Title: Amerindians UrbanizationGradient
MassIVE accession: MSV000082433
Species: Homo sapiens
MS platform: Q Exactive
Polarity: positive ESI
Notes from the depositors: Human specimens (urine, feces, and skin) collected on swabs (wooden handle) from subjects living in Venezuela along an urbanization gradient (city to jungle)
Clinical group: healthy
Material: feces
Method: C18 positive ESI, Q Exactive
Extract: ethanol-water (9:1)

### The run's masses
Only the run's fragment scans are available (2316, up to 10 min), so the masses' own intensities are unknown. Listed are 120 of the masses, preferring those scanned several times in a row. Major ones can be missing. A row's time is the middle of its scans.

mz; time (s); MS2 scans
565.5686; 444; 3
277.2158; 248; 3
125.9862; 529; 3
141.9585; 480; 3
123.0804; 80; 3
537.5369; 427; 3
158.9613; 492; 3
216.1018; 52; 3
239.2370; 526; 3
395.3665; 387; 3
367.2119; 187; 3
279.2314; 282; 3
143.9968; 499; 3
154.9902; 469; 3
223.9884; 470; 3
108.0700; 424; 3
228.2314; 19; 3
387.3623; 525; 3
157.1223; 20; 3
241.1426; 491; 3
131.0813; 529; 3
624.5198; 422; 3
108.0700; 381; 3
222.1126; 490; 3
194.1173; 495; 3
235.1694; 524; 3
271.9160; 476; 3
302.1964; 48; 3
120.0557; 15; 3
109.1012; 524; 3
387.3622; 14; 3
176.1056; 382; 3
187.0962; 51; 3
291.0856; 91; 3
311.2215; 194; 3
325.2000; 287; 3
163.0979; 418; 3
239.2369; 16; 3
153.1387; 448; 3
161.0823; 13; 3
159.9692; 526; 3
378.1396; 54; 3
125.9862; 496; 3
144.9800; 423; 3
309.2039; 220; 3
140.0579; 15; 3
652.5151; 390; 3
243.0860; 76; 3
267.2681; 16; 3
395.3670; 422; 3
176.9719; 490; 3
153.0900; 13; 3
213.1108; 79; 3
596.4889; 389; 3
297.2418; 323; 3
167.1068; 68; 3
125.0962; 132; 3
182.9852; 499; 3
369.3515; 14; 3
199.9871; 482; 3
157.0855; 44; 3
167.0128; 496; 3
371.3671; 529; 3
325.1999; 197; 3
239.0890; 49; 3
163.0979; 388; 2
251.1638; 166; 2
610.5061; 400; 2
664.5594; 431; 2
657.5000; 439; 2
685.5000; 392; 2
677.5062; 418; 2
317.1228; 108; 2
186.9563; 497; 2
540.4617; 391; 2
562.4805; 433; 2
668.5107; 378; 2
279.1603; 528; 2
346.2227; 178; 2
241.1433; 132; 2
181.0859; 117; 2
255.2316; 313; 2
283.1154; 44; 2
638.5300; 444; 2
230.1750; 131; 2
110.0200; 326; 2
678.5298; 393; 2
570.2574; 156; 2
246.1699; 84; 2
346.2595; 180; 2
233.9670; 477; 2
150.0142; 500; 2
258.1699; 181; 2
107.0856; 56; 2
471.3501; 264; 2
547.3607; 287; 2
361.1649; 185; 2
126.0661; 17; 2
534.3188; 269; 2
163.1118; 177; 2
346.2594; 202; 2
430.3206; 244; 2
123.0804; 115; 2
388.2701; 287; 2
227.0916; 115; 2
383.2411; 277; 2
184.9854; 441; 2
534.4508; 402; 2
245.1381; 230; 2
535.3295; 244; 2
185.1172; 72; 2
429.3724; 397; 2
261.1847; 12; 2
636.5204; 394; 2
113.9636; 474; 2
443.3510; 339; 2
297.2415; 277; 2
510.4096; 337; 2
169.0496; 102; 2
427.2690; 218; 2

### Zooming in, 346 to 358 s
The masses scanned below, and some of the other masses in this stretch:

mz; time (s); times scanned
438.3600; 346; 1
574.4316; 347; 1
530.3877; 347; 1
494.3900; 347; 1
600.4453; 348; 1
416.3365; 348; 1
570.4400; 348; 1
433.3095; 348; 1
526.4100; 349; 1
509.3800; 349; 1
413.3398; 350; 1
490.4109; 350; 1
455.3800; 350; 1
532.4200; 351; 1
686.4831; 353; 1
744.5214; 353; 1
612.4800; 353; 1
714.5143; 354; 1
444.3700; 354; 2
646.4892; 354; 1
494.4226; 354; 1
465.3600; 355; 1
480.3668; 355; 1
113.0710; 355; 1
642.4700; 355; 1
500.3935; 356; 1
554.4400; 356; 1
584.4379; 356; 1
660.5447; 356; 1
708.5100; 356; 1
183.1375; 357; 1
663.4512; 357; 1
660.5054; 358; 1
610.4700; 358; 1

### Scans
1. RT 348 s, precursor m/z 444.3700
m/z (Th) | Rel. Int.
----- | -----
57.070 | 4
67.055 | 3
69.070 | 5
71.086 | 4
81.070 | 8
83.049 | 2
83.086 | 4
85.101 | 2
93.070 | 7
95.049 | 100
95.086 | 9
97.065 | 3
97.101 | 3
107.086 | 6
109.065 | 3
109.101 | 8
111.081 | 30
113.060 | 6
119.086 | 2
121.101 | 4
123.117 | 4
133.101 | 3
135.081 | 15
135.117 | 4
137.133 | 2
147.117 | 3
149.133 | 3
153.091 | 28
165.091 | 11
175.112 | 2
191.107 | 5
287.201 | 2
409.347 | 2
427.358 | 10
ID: Tentative composition C25H50NO5+. Confidence 0.69.
Peaks:
- 191.107 C12H15O2+
- 165.091 C10H13O2+
- 153.091 C9H13O2+
- 135.081 C9H11O+
- 113.060 C6H9O2+
- 111.081 C7H11O+
- 109.101 C8H13+
- 107.086 C8H11+
- 95.086 C7H11+
- 95.049 C6H7O+
- 93.070 C7H9+
- 83.086 C6H11+
- 81.070 C6H9+
- 69.070 C5H9+

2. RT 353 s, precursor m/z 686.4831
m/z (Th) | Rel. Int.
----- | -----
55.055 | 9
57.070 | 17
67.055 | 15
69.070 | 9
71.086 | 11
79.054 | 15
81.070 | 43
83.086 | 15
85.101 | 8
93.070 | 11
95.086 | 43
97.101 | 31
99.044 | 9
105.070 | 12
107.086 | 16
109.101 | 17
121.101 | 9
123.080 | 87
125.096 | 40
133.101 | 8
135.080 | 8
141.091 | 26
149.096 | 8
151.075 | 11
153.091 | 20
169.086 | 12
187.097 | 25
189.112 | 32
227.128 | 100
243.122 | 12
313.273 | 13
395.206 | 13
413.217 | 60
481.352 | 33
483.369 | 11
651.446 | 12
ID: Tentative composition C37H68NO10+.
Peaks:
- 651.446 C37H63O9+ loss of H2O + NH3
- 483.369 C28H51O6+
- 481.352 C28H49O6+
- 413.217 C21H33O8+
- 313.273 C19H37O3+
- 243.122 C12H19O5+
- 227.128 C12H19O4+
- 189.112 C9H17O4+
- 187.097 C9H15O4+
- 169.086 C9H13O3+
- 153.091 C9H13O2+
- 151.075 C9H11O2+
- 149.096 C10H13O+
- 141.091 C8H13O2+
- 135.080 C9H11O+
- 109.101 C8H13+
- 107.086 C8H11+
- 105.070 C8H9+
- 99.044 C5H7O2+
- 97.101 C7H13+
- 95.086 C7H11+
- 93.070 C7H9+
- 85.101 C6H13+
- 83.086 C6H11+
- 81.070 C6H9+
- 79.054 C6H7+
- 71.086 C5H11+
- 69.070 C5H9+
- 67.055 C5H7+
- 57.070 C4H9+
- 55.055 C4H7+

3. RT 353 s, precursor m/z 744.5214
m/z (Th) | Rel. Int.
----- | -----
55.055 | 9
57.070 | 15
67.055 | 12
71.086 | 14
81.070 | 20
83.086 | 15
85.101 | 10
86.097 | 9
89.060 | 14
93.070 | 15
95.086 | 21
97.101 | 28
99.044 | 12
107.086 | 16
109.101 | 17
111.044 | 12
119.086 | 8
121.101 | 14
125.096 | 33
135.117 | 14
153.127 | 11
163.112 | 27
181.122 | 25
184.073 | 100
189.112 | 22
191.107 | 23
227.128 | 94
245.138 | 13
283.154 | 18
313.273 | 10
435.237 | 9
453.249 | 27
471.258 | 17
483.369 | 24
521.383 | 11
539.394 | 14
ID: Ranked ion formulas (unconfirmed): C47H70NO6+ 0.14; C40H75NO9P+ 0.09. Small ions: 119.086 C9H11+, 109.101 C8H13+, 107.086 C8H11+, 99.044 C5H7O2+, 97.101 C7H13+, 95.086 C7H11+, 93.070 C7H9+, 89.060 C4H9O2+, 86.097 C5H12N+, 85.101 C6H13+, 83.086 C6H11+, 81.070 C6H9+, 71.086 C5H11+, 67.055 C5H7+, 57.070 C4H9+, 55.055 C4H7+.

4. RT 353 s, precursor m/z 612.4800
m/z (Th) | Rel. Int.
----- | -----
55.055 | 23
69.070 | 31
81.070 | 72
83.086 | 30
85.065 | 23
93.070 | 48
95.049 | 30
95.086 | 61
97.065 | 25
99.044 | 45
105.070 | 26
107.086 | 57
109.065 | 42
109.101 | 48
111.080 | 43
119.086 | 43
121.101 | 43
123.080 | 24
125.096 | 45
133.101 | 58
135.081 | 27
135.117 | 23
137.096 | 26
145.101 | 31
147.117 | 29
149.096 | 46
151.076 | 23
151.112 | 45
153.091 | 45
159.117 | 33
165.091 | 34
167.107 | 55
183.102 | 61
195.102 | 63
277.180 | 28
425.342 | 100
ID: Tentative composition C35H66NO7+. Confidence 0.58.
Peaks:
- 277.180 C17H25O3+
- 195.102 C11H15O3+
- 183.102 C10H15O3+
- 167.107 C10H15O2+
- 165.091 C10H13O2+
- 159.117 C12H15+
- 153.091 C9H13O2+
- 151.112 C10H15O+
- 151.076 C9H11O2+
- 149.096 C10H13O+
- 145.101 C11H13+
- 137.096 C9H13O+
- 135.081 C9H11O+
- 119.086 C9H11+
- 111.080 C7H11O+
- 109.101 C8H13+
- 109.065 C7H9O+
- 107.086 C8H11+
- 105.070 C8H9+
- 99.044 C5H7O2+
- 97.065 C6H9O+
- 95.086 C7H11+
- 95.049 C6H7O+
- 93.070 C7H9+
- 85.065 C5H9O+
- 83.086 C6H11+
- 81.070 C6H9+
- 69.070 C5H9+
- 55.055 C4H7+

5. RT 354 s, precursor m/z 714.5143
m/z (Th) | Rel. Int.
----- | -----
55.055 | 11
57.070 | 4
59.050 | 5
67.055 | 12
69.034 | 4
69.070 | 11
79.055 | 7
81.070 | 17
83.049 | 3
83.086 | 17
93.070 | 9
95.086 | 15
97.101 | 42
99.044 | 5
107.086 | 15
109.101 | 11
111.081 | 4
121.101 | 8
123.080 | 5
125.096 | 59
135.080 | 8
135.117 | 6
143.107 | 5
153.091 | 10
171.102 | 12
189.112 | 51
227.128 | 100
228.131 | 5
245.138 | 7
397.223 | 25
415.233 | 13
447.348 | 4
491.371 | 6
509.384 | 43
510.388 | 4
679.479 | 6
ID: Tentative composition C39H72NO10+.
Peaks:
- 679.479 C39H67O9+ loss of H2O + NH3
- 509.384 C30H53O6+
- 491.371 C30H51O5+
- 447.348 C28H47O4+
- 415.233 C21H35O8+
- 397.223 C21H33O7+
- 245.138 C12H21O5+
- 227.128 C12H19O4+
- 189.112 C9H17O4+
- 171.102 C9H15O3+
- 153.091 C9H13O2+
- 143.107 C8H15O2+
- 135.080 C9H11O+
- 109.101 C8H13+
- 107.086 C8H11+
- 99.044 C5H7O2+
- 97.101 C7H13+
- 95.086 C7H11+
- 93.070 C7H9+
- 83.086 C6H11+
- 81.070 C6H9+
- 79.055 C6H7+
- 69.070 C5H9+
- 69.034 C4H5O+
- 67.055 C5H7+
- 59.050 C3H7O+
- 57.070 C4H9+
- 55.055 C4H7+

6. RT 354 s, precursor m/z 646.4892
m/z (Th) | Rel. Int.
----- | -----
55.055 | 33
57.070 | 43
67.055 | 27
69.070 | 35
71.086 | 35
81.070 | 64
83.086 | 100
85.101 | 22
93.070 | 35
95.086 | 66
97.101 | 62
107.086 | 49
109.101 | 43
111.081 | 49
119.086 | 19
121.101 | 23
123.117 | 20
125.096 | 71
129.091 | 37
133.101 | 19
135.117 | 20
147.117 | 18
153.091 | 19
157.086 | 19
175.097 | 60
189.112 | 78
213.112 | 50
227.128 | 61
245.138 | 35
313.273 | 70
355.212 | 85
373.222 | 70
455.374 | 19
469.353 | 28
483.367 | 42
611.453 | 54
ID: Tentative composition C35H68NO9+.
Peaks:
- 611.453 C35H63O8+ loss of H2O + NH3
- 483.367 C28H51O6+
- 469.353 C27H49O6+
- 455.374 C27H51O5+
- 373.222 C19H33O7+
- 355.212 C19H31O6+
- 313.273 C19H37O3+
- 245.138 C12H21O5+
- 227.128 C12H19O4+
- 213.112 C11H17O4+
- 189.112 C9H17O4+
- 175.097 C8H15O4+
- 157.086 C8H13O3+
- 153.091 C9H13O2+
- 129.091 C7H13O2+
- 123.117 C9H15+
- 119.086 C9H11+
- 111.081 C7H11O+
- 109.101 C8H13+
- 107.086 C8H11+
- 97.101 C7H13+
- 95.086 C7H11+
- 93.070 C7H9+
- 85.101 C6H13+
- 83.086 C6H11+
- 81.070 C6H9+
- 71.086 C5H11+
- 69.070 C5H9+
- 67.055 C5H7+
- 57.070 C4H9+
- 55.055 C4H7+

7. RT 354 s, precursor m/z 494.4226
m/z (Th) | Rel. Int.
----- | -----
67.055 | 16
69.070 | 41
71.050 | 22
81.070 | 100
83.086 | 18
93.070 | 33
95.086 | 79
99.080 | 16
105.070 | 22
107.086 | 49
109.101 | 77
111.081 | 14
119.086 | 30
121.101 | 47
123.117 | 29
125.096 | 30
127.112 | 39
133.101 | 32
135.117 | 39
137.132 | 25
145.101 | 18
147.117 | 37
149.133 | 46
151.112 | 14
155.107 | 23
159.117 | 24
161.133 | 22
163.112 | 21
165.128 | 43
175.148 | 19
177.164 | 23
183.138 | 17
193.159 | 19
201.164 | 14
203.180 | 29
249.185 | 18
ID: Tentative composition C30H56NO4+. Confidence 0.64.
Peaks:
- 249.185 C16H25O2+
- 203.180 C15H23+
- 201.164 C15H21+
- 193.159 C13H21O+
- 183.138 C11H19O2+
- 177.164 C13H21+
- 175.148 C13H19+
- 165.128 C11H17O+
- 163.112 C11H15O+
- 161.133 C12H17+
- 159.117 C12H15+
- 155.107 C9H15O2+
- 151.112 C10H15O+
- 149.133 C11H17+
- 145.101 C11H13+
- 137.132 C10H17+
- 127.112 C8H15O+
- 123.117 C9H15+
- 119.086 C9H11+
- 111.081 C7H11O+
- 109.101 C8H13+
- 107.086 C8H11+
- 105.070 C8H9+
- 99.080 C6H11O+
- 95.086 C7H11+
- 93.070 C7H9+
- 83.086 C6H11+
- 81.070 C6H9+
- 71.050 C4H7O+
- 69.070 C5H9+
- 67.055 C5H7+
Chance of each structure for C30H52O4 [M+NH4]+:
- 0.08 CC(C)=CCCC(C)=CCCC(C)=CCCC(O)C1(C)CCC(C2(C)CCC(C(C)(C)O)O2)O1
- 0.07 CC(C)=CCCC(C)=CCCC(C)(O)C1CCC(C2(C)CCC(C(C)(O)CCC=C(C)C)O2)O1
- 0.85 other

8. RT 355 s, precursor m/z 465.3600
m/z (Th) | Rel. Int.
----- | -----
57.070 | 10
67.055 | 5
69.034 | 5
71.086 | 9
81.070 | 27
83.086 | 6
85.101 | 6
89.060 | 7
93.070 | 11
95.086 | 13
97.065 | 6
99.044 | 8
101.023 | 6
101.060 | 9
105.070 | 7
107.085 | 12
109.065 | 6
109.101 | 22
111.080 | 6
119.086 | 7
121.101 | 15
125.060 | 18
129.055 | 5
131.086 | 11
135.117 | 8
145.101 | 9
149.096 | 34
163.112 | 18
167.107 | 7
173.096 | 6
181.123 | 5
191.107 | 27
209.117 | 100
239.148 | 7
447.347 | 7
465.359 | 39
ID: Tentative composition C28H49O5+. May be an in-source fragment. Confidence 0.81.
Peaks:
- 465.359 precursor
- 447.347 C28H47O4+ loss of H2O
- 209.117 C12H17O3+
- 191.107 C12H15O2+
- 181.123 C11H17O2+
- 173.096 C12H13O+
- 167.107 C10H15O2+
- 163.112 C11H15O+
- 149.096 C10H13O+
- 145.101 C11H13+
- 131.086 C10H11+
- 129.055 C6H9O3+
- 125.060 C7H9O2+
- 119.086 C9H11+
- 111.080 C7H11O+
- 109.101 C8H13+
- 109.065 C7H9O+
- 107.085 C8H11+
- 105.070 C8H9+
- 101.060 C5H9O2+
- 101.023 C4H5O3+
- 99.044 C5H7O2+
- 97.065 C6H9O+
- 95.086 C7H11+
- 93.070 C7H9+
- 85.101 C6H13+
- 83.086 C6H11+
- 81.070 C6H9+
- 71.086 C5H11+
- 69.034 C4H5O+
- 67.055 C5H7+
- 57.070 C4H9+

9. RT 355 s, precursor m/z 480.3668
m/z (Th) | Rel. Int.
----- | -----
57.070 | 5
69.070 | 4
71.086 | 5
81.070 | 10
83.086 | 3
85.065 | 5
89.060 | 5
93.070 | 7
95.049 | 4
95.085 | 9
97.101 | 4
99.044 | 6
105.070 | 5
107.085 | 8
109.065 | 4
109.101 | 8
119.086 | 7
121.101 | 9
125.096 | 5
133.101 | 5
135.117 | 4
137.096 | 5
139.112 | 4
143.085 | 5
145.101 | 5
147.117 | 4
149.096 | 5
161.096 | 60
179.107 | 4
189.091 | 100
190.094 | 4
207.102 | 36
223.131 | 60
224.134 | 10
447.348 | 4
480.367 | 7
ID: Small ions: 143.085 C11H11+, 119.086 C9H11+, 109.101 C8H13+, 107.085 C8H11+, 105.070 C8H9+, 95.085 C7H11+, 93.070 C7H9+, 81.070 C6H9+, 57.070 C4H9+.

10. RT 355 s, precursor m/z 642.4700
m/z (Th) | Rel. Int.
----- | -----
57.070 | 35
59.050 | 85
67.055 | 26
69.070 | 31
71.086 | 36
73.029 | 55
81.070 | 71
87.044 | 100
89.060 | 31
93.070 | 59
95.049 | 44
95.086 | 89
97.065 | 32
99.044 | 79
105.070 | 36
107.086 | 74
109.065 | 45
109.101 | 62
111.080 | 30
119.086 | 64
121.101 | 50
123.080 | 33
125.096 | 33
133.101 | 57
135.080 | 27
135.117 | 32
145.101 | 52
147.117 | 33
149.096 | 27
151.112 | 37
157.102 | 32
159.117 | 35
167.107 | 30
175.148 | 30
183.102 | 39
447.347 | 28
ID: Ranked ion formulas (unconfirmed): C39H64NO6+ 0.17. Small ions: 159.117 C12H15+, 157.102 C12H13+, 145.101 C11H13+, 119.086 C9H11+, 109.101 C8H13+, 109.065 C7H9O+, 107.086 C8H11+, 105.070 C8H9+, 95.086 C7H11+, 93.070 C7H9+, 89.060 C4H9O2+, 87.044 C4H7O2+, 81.070 C6H9+, 73.029 C3H5O2+, 71.086 C5H11+, 69.070 C5H9+, 67.055 C5H7+, 59.050 C3H7O+, 57.070 C4H9+.

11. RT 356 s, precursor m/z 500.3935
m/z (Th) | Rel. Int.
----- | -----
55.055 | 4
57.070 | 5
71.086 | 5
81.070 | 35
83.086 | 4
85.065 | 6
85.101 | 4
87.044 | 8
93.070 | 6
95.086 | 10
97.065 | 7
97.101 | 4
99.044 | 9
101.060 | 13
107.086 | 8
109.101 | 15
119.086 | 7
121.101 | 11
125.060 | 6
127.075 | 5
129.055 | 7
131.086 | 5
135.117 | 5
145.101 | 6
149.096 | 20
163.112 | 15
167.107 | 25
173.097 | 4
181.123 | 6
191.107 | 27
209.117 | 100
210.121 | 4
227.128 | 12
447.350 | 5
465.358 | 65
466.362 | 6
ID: Likely formula C28H50O6 ([M+NH4]+, ion C28H54NO6+). This scan alone may not settle the call. Confidence 0.85.
Peaks:
- 465.358 C28H49O5+ loss of H2O + NH3
- 227.128 C12H19O4+
- 209.117 C12H17O3+
- 191.107 C12H15O2+
- 181.123 C11H17O2+
- 173.097 C12H13O+
- 167.107 C10H15O2+
- 163.112 C11H15O+
- 149.096 C10H13O+
- 145.101 C11H13+
- 131.086 C10H11+
- 129.055 C6H9O3+
- 127.075 C7H11O2+
- 125.060 C7H9O2+
- 119.086 C9H11+
- 109.101 C8H13+
- 107.086 C8H11+
- 101.060 C5H9O2+
- 99.044 C5H7O2+
- 97.101 C7H13+
- 97.065 C6H9O+
- 95.086 C7H11+
- 93.070 C7H9+
- 87.044 C4H7O2+
- 85.101 C6H13+
- 85.065 C5H9O+
- 83.086 C6H11+
- 81.070 C6H9+
- 71.086 C5H11+
- 57.070 C4H9+
- 55.055 C4H7+

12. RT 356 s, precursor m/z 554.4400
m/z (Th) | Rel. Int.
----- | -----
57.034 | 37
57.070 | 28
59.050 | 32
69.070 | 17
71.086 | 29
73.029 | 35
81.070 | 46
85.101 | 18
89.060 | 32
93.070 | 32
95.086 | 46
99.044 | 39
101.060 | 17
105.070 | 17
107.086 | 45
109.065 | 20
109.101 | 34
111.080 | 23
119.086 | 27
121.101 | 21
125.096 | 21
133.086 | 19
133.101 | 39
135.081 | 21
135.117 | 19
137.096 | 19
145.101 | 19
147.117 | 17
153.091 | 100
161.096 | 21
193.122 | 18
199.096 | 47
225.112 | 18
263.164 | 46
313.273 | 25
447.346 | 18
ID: Likely formula C32H56O6 ([M+NH4]+, ion C32H60NO6+). This scan alone may not settle the call. Confidence 0.77.
Peaks:
- 313.273 C19H37O3+
- 263.164 C16H23O3+
- 225.112 C12H17O4+
- 199.096 C10H15O4+
- 193.122 C12H17O2+
- 161.096 C11H13O+
- 153.091 C9H13O2+
- 145.101 C11H13+
- 137.096 C9H13O+
- 135.081 C9H11O+
- 119.086 C9H11+
- 111.080 C7H11O+
- 109.101 C8H13+
- 109.065 C7H9O+
- 107.086 C8H11+
- 105.070 C8H9+
- 101.060 C5H9O2+
- 99.044 C5H7O2+
- 95.086 C7H11+
- 93.070 C7H9+
- 85.101 C6H13+
- 81.070 C6H9+
- 73.029 C3H5O2+
- 71.086 C5H11+
- 69.070 C5H9+
- 59.050 C3H7O+
- 57.070 C4H9+
- 57.034 C3H5O+

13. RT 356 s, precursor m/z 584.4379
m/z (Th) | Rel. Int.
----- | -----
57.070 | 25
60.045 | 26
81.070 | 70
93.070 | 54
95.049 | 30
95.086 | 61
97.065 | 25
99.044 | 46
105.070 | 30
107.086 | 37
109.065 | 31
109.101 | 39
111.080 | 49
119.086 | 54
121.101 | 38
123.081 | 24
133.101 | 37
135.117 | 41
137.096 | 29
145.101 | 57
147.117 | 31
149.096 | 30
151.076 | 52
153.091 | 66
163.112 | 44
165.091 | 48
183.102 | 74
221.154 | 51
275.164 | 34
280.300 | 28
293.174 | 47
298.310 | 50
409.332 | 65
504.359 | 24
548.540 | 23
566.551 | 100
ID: Tentative composition C29H62NO10+. The call may need more than this one scan. Confidence 0.51.
Peaks:
- 298.310 C19H40NO+
- 293.174 C17H25O4+
- 280.300 C19H38N+
- 275.164 C17H23O3+
- 221.154 C14H21O2+
- 183.102 C10H15O3+
- 165.091 C10H13O2+
- 163.112 C11H15O+
- 153.091 C9H13O2+
- 151.076 C9H11O2+
- 149.096 C10H13O+
- 145.101 C11H13+
- 137.096 C9H13O+
- 119.086 C9H11+
- 111.080 C7H11O+
- 109.101 C8H13+
- 109.065 C7H9O+
- 107.086 C8H11+
- 105.070 C8H9+
- 99.044 C5H7O2+
- 97.065 C6H9O+
- 95.086 C7H11+
- 95.049 C6H7O+
- 93.070 C7H9+
- 81.070 C6H9+
- 57.070 C4H9+

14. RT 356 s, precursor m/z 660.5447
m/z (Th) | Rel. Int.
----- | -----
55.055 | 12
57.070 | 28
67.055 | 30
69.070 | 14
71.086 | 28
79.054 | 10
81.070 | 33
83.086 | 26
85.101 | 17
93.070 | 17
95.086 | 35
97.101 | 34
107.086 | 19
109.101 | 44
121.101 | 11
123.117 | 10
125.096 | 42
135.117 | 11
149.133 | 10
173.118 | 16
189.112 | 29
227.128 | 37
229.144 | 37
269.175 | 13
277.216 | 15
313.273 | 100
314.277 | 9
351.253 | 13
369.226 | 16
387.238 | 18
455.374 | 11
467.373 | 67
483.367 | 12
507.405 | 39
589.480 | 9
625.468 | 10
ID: Tentative composition C37H74NO8+.
Peaks:
- 589.480 C37H65O5+
- 455.374 C27H51O5+
- 351.253 C21H35O4+
- 313.273 C19H37O3+
- 277.216 C18H29O2+
- 269.175 C15H25O4+
- 229.144 C12H21O4+
- 227.128 C12H19O4+
- 189.112 C9H17O4+
- 173.118 C9H17O3+
- 149.133 C11H17+
- 123.117 C9H15+
- 109.101 C8H13+
- 107.086 C8H11+
- 97.101 C7H13+
- 95.086 C7H11+
- 93.070 C7H9+
- 85.101 C6H13+
- 83.086 C6H11+
- 81.070 C6H9+
- 79.054 C6H7+
- 71.086 C5H11+
- 69.070 C5H9+
- 67.055 C5H7+
- 57.070 C4H9+
- 55.055 C4H7+

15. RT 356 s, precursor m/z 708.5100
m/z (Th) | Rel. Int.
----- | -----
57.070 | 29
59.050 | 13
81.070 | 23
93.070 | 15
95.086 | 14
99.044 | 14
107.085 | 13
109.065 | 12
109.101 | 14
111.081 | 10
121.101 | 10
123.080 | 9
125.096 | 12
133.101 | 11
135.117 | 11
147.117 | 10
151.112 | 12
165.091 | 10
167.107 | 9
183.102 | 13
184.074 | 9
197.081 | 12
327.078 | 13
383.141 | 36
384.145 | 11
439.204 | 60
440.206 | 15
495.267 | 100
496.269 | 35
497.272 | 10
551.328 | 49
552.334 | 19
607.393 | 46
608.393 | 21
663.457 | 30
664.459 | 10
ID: Small ions: 151.112 C10H15O+, 109.101 C8H13+, 107.085 C8H11+, 99.044 C5H7O2+, 95.086 C7H11+, 93.070 C7H9+, 81.070 C6H9+, 59.050 C3H7O+, 57.070 C4H9+.

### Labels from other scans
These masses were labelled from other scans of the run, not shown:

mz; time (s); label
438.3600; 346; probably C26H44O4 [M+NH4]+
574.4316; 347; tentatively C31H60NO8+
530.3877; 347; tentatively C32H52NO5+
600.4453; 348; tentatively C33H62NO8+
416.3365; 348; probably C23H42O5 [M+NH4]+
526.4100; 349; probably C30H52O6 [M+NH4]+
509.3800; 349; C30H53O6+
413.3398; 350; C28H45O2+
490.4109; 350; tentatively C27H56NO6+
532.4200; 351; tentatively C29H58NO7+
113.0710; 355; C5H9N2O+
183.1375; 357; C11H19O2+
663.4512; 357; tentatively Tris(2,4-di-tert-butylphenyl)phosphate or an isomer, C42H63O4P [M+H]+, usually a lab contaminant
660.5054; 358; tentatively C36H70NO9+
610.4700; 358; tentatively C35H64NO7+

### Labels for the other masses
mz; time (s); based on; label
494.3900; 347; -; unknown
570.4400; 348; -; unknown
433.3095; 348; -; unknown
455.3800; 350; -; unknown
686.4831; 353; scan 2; tentatively C37H68NO10+
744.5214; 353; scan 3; unknown
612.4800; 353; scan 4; tentatively C35H66NO7+
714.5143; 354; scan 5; tentatively C39H72NO10+
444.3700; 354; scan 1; tentatively C25H50NO5+
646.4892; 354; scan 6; tentatively C35H68NO9+
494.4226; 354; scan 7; tentatively C30H56NO4+
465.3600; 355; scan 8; tentatively C28H49O5+
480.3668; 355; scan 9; unknown
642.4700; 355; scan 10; unknown
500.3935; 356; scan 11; probably C28H50O6 [M+NH4]+
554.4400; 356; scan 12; probably C32H56O6 [M+NH4]+
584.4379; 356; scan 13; tentatively C29H62NO10+
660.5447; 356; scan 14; tentatively C37H74NO8+
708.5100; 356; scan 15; unknown